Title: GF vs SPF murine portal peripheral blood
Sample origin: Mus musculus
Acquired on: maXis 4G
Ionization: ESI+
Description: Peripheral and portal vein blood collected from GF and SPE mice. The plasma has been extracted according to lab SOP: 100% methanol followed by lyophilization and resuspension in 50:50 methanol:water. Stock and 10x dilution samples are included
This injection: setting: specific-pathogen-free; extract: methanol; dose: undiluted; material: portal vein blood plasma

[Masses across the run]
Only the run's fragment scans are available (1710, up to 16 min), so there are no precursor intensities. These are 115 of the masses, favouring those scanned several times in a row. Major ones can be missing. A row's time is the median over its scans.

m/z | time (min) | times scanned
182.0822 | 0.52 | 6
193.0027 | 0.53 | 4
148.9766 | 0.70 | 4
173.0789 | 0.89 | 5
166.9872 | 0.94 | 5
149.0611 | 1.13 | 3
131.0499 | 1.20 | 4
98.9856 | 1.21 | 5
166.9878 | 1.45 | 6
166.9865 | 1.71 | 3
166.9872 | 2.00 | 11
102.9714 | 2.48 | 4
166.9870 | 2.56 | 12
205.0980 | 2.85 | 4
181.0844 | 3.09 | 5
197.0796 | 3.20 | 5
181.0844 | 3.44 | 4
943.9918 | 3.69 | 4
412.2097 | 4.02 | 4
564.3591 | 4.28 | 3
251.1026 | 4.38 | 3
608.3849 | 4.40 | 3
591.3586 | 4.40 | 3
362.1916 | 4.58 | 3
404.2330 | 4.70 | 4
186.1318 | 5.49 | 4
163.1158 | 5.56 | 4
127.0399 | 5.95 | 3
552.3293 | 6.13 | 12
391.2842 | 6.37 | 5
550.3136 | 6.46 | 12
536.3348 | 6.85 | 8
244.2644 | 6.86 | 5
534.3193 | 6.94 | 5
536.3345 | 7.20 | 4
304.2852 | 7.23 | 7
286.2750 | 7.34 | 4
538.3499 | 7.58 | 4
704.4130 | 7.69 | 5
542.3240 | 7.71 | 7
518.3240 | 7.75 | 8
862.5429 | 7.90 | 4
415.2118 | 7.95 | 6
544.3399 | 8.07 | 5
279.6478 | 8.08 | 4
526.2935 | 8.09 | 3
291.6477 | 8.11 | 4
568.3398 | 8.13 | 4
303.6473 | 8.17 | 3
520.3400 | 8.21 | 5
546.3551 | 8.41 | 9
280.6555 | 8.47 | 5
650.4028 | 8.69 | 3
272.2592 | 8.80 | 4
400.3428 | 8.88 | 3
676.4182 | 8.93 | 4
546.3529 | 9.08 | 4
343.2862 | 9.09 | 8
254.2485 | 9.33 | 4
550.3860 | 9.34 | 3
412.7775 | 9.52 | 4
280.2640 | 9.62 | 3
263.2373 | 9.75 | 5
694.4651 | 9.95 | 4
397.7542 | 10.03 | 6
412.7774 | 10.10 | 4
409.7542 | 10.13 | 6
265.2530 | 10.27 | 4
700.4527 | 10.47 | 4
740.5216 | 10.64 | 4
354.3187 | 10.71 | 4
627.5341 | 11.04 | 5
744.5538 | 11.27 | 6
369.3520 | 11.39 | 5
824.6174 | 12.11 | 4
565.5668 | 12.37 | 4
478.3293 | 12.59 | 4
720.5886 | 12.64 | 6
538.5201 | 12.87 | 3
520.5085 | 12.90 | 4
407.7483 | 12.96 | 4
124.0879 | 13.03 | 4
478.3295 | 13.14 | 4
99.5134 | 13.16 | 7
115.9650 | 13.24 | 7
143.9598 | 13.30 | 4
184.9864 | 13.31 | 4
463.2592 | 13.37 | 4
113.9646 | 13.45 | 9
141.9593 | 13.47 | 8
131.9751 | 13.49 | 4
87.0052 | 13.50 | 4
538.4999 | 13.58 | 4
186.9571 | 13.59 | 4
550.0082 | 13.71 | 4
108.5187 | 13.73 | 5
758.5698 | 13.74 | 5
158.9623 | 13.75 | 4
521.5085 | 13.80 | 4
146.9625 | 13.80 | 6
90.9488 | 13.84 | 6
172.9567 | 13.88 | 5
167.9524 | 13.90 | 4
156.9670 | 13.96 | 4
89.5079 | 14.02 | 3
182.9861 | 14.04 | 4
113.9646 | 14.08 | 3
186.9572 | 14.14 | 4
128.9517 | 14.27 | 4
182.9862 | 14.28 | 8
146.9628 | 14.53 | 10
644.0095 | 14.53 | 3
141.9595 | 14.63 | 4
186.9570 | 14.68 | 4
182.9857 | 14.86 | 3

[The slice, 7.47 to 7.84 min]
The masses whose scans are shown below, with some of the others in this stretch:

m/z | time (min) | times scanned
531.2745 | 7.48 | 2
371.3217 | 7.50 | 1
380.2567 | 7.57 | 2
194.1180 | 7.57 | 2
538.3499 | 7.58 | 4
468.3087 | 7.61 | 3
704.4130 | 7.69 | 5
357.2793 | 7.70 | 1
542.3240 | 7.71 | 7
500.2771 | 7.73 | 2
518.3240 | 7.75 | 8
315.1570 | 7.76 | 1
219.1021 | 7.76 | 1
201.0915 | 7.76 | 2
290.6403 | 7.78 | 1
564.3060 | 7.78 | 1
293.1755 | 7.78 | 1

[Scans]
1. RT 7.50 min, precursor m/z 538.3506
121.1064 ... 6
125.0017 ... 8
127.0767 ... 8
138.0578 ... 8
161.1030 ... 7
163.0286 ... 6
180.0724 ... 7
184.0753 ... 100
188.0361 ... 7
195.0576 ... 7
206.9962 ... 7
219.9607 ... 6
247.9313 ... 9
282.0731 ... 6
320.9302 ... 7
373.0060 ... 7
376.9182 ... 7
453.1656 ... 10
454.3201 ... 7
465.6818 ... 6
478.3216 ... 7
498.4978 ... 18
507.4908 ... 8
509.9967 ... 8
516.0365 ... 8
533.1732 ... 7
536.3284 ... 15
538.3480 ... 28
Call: Ion formula C26H53NO8P+; adduct and structure open. Confidence 0.94. Likely class: Glycerophospholipids.
Peaks:
  m/z 538.3480 precursor
  m/z 188.0361 C10H6NO3+
  m/z 184.0753 C5H15NO4P+
  m/z 127.0767 C7H11O2+

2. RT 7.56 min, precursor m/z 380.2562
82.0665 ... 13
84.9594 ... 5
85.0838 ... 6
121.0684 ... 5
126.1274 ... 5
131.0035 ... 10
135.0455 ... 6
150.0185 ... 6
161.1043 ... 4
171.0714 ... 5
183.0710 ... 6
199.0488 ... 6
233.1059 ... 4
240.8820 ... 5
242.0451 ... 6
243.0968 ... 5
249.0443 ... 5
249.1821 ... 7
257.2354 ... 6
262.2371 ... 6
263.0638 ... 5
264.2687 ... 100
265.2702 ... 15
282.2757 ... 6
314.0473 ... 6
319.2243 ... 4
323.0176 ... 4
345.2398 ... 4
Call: Ion formula C18H39NO5P+; adduct and structure open. Some main peaks are unassigned, so the spectrum may be mixed.

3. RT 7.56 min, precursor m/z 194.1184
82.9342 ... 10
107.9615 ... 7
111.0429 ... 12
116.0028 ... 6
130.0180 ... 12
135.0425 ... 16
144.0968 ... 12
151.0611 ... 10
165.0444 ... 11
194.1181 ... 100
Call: Ion formula probably C11H16NO2+. A better scan would help confirm this.

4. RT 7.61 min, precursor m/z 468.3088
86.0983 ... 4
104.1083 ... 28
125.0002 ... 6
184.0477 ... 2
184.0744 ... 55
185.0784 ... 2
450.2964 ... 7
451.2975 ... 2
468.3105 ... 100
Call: Fragments are those of a lysophosphatidylcholine. Mass fits LPC 14:0, C22H46NO7P, as [M+H]+. The spectrum gives chain length, not branching or attachment site.
Peaks:
  m/z 468.3105 precursor
  m/z 184.0744 C5H15NO4P+
  m/z 125.0002 C2H6O4P+
  m/z 104.1083 C5H14NO+

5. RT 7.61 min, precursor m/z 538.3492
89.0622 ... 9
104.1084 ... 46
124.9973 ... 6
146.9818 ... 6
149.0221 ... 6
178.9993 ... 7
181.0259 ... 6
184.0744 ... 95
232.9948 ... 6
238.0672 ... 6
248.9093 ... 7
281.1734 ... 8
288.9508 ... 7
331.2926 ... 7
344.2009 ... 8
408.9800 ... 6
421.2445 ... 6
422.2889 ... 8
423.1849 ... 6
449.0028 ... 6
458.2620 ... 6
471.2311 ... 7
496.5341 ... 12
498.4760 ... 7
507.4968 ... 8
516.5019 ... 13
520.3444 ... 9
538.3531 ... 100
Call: Tentatively the lipid LPC 18:1;O (C26H52NO8P, [M+H]+). Confidence 0.64.
Peaks:
  m/z 538.3531 precursor
  m/z 520.3444 C26H51NO7P+ (H2O lost)
  m/z 184.0744 C5H15NO4P+
  m/z 104.1084 C5H14NO+

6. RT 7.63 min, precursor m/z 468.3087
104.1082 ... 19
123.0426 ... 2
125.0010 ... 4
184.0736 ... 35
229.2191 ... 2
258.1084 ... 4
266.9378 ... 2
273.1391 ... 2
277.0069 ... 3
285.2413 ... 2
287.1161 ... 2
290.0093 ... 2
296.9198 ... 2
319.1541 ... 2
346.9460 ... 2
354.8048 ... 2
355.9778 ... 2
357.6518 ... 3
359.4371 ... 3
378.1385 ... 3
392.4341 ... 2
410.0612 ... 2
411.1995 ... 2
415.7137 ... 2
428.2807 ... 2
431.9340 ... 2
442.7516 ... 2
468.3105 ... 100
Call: [M+H]+ of LPC 14:0, C22H46NO7P (rule-based lipid annotation). Branching and the place of the chain on the backbone are not determined.
Peaks:
  m/z 468.3105 precursor
  m/z 428.2807 C19H43NO7P+ (C3H4 lost)
  m/z 184.0736 C5H15NO4P+
  m/z 125.0010 C2H6O4P+
  m/z 104.1082 C5H14NO+

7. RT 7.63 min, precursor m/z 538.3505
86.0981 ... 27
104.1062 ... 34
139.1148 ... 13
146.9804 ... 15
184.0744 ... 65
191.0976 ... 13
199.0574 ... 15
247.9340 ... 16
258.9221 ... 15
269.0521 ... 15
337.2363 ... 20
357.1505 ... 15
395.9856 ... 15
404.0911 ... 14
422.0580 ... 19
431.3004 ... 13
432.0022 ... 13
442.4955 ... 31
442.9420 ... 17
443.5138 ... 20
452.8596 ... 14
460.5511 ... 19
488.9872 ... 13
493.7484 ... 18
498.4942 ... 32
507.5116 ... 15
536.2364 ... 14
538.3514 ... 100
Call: Ion formula C26H53NO8P+; adduct and structure open. Some main peaks are unassigned, so the spectrum may be mixed.

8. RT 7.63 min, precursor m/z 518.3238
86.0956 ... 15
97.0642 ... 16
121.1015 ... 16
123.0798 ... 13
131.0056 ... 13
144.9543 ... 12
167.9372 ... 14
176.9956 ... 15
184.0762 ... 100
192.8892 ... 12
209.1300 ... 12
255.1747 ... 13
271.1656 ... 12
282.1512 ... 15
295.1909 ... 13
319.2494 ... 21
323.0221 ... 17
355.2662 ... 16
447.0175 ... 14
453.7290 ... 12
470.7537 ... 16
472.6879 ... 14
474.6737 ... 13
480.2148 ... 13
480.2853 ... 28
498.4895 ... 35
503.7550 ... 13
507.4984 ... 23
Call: Ion formula probably C26H49NO7P+.

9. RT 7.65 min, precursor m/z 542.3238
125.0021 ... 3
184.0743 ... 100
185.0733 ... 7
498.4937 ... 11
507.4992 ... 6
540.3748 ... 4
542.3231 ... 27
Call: Tentatively the lipid LPC 20:5 (C28H48NO7P, [M+H]+). A better scan would help confirm this. Confidence 0.54.
Peaks:
  m/z 184.0743 C5H15NO4P+

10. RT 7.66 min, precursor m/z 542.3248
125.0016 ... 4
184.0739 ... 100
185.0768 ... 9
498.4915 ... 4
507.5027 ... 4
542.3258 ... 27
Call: Lipid: LPC 20:5 (C28H48NO7P, [M+H]+). Double-bond position and branching are not determined.
Peaks:
  m/z 542.3258 precursor
  m/z 184.0739 C5H15NO4P+

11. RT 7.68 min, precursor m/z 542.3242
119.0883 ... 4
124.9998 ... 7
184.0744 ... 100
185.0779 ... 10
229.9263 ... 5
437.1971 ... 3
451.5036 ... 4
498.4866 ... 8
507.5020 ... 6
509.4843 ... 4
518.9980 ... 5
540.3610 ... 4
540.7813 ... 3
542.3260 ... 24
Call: Tentatively the lipid LPC 20:5 (C28H48NO7P, [M+H]+). Confidence 0.61.
Peaks:
  m/z 542.3260 precursor
  m/z 184.0744 C5H15NO4P+
  m/z 124.9998 C2H6O4P+

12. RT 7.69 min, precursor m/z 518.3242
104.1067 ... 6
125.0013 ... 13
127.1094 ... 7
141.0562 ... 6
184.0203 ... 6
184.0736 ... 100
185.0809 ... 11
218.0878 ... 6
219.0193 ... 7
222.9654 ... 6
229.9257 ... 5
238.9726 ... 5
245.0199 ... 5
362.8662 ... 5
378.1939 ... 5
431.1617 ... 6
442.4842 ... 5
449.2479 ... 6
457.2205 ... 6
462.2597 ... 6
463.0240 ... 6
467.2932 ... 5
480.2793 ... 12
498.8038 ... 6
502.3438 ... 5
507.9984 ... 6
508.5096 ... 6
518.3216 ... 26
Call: lysophosphatidylcholine; LPC 18:3; C26H48NO7P; [M+H]+. The chain is known only by its carbons and double bonds.
Peaks:
  m/z 518.3216 precursor
  m/z 184.0736 C5H15NO4P+
  m/z 141.0562 C7H9O3+
  m/z 125.0013 C2H6O4P+
  m/z 104.1067 C5H14NO+

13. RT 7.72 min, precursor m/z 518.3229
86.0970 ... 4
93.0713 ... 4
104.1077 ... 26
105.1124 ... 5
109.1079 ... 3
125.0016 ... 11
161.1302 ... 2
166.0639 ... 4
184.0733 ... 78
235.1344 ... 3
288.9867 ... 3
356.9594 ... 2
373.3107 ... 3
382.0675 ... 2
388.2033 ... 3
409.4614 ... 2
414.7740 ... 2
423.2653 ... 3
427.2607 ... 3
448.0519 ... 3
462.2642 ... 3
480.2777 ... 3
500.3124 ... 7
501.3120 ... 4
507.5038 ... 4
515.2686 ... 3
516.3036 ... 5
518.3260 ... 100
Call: [M+H]+ of LPC 18:3, C26H48NO7P (rule-based lipid annotation).
Peaks:
  m/z 518.3260 precursor
  m/z 462.2642 C22H41NO7P+ (C4H8 lost)
  m/z 373.3107 C25H41O2+
  m/z 235.1344 C14H19O3+
  m/z 166.0639 C5H13NO3P+
  m/z 104.1077 C5H14NO+
  m/z 93.0713 C7H9+
  m/z 86.0970 C5H12N+

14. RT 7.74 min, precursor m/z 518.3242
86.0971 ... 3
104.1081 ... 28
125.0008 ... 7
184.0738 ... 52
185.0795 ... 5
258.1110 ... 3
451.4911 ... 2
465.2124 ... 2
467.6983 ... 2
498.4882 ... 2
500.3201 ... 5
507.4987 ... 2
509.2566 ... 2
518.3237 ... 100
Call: lysophosphatidylcholine; LPC 18:3; C26H48NO7P; [M+H]+. The chain is known only by its carbons and double bonds.
Peaks:
  m/z 518.3237 precursor
  m/z 258.1110 C8H21NO6P+
  m/z 184.0738 C5H15NO4P+
  m/z 125.0008 C2H6O4P+
  m/z 104.1081 C5H14NO+
  m/z 86.0971 C5H12N+

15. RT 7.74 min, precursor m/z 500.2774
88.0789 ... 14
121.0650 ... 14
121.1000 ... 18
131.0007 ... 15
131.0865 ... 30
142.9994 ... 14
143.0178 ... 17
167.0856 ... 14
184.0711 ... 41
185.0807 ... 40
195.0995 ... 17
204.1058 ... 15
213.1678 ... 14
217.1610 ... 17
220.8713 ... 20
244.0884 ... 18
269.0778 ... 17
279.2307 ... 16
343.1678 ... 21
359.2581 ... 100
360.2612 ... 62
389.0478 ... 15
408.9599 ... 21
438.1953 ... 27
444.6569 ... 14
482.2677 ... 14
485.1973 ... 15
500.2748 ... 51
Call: Level 4: C25H43NO7P+.
Peaks:
  m/z 500.2748 precursor
  m/z 482.2677 C25H41NO6P+ (H2O lost)
  m/z 343.1678 C17H28O5P+ (C8H15NO2 lost)
  m/z 217.1610 C15H21O+
  m/z 167.0856 C13H11+
  m/z 131.0865 C10H11+
  m/z 121.0650 C8H9O+

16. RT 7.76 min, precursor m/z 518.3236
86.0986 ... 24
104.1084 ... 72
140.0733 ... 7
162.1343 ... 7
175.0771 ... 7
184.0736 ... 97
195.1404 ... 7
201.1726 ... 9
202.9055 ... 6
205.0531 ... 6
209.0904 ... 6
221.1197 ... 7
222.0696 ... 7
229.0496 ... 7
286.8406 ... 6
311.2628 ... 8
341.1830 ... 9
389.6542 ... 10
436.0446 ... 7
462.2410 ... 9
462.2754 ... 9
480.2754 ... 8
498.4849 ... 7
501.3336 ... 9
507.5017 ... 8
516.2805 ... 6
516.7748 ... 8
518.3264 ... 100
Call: lysophosphatidylcholine; LPC 18:3; C26H48NO7P; [M+H]+. Double-bond position and branching are not determined.
Peaks:
  m/z 518.3264 precursor
  m/z 229.0496 C6H14O7P+
  m/z 221.1197 C13H17O3+
  m/z 184.0736 C5H15NO4P+
  m/z 175.0771 C11H11O2+
  m/z 104.1084 C5H14NO+

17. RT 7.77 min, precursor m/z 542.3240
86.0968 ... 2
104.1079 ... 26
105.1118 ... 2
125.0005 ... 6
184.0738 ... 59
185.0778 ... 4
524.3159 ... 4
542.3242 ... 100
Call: [M+H]+ of LPC 20:5, C28H48NO7P (rule-based lipid annotation).
Peaks:
  m/z 542.3242 precursor
  m/z 524.3159 C28H47NO6P+ (H2O lost)
  m/z 184.0738 C5H15NO4P+
  m/z 125.0005 C2H6O4P+
  m/z 104.1079 C5H14NO+

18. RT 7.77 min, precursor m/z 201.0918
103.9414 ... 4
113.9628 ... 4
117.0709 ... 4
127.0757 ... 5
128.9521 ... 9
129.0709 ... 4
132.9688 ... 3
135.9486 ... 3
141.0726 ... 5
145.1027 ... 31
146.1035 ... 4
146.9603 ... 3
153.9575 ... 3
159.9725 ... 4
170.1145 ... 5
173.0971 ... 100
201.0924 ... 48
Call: Ion formula probably C13H13O2+. A better scan would help confirm this. Confidence 0.86.
Peaks:
  m/z 201.0924 precursor
  m/z 173.0971 C12H13O+ (CO lost)
  m/z 145.1027 C11H13+ (C2O2 lost)
  m/z 129.0709 C10H9+ (C3H4O2 lost)

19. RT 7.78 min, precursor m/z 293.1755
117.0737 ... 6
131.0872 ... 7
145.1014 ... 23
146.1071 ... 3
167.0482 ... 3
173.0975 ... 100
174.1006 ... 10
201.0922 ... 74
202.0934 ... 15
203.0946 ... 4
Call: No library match. Ranked ion formulas (unconfirmed): C17H25O4+, score 0.37. By mass alone: 145.1014 C11H13+, 131.0872 C10H11+.

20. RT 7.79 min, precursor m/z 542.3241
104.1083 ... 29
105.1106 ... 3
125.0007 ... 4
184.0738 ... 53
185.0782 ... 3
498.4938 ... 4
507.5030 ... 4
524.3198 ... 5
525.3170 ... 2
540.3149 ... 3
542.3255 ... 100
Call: Level 3: LPC 20:5 | C28H48NO7P | [M+H]+.
Peaks:
  m/z 542.3255 precursor
  m/z 524.3198 C28H47NO6P+ (H2O lost)
  m/z 184.0738 C5H15NO4P+
  m/z 125.0007 C2H6O4P+
  m/z 104.1083 C5H14NO+

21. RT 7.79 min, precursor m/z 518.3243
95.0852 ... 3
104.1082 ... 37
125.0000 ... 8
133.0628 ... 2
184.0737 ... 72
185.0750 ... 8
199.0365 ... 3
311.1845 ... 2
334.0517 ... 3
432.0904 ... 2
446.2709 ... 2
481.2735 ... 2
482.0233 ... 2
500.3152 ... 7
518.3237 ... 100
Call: lysophosphatidylcholine; LPC 18:3; C26H48NO7P; [M+H]+. Double-bond position and branching are not determined.
Peaks:
  m/z 518.3237 precursor
  m/z 500.3152 C26H47NO6P+ (H2O lost)
  m/z 184.0737 C5H15NO4P+
  m/z 125.0000 C2H6O4P+
  m/z 104.1082 C5H14NO+
  m/z 95.0852 C7H11+

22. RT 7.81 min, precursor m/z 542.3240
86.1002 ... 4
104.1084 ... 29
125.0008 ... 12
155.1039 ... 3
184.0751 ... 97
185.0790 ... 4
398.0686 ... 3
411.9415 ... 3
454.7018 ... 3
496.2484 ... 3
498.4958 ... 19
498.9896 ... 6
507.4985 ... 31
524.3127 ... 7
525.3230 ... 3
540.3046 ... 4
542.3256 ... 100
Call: lysophosphatidylcholine; LPC 20:5; C28H48NO7P; [M+H]+. Double-bond position and branching are not determined.
Peaks:
  m/z 542.3256 precursor
  m/z 184.0751 C5H15NO4P+
  m/z 125.0008 C2H6O4P+
  m/z 104.1084 C5H14NO+

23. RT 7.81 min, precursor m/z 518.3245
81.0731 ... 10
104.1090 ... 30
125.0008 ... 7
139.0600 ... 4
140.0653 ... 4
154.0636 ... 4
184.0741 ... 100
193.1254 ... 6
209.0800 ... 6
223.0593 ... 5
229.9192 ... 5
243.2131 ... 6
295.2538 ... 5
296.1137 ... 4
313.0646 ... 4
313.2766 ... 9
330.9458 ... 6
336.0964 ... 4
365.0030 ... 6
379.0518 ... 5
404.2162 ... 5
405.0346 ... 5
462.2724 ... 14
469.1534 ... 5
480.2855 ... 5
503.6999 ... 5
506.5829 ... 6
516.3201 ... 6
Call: [M+H]+ of LPC 18:3, C26H48NO7P (rule-based lipid annotation). The chain is known only by its carbons and double bonds.
Peaks:
  m/z 313.2766 C19H37O3+
  m/z 243.2131 C18H27+
  m/z 184.0741 C5H15NO4P+
  m/z 154.0636 C4H13NO3P+
  m/z 125.0008 C2H6O4P+

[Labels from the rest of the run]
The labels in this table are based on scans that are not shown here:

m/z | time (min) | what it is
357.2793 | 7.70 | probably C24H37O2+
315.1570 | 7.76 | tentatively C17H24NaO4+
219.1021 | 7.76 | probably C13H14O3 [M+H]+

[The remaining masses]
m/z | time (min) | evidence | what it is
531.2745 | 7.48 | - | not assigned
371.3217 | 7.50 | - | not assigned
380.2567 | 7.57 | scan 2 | probably C18H39NO5P+ (the spectrum may be mixed)
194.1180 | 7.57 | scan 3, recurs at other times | tentatively C11H16NO2+ (perhaps background, or a peak's tail)
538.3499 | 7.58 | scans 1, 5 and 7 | tentatively LPC 18:1;O, C26H52NO8P [M+H]+
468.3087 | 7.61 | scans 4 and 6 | LPC 14:0, C22H46NO7P [M+H]+
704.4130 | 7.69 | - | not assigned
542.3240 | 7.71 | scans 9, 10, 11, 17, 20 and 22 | LPC 20:5, C28H48NO7P [M+H]+
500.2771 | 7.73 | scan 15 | C25H43NO7P+
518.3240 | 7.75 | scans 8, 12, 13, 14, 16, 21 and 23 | LPC 18:3, C26H48NO7P [M+H]+
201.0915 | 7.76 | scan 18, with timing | probably [M+H-H2O]+ of the molecule that gives 219.1021 (C13H14O3)
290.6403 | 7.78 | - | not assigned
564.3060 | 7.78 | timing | probably [M+Na]+ of the molecule that gives 542.3240 (LPC 20:5)
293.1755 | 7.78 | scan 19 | not assigned

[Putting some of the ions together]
- At 7.71 min, 2 masses probably come from one molecule, LPC 20:5 (C28H48NO7P): 542.3240 [M+H]+ and 564.3060 [M+Na]+.
- At 7.76 min, 2 masses probably come from one molecule, C13H14O3: 219.1021 [M+H]+ and 201.0915 [M+H-H2O]+.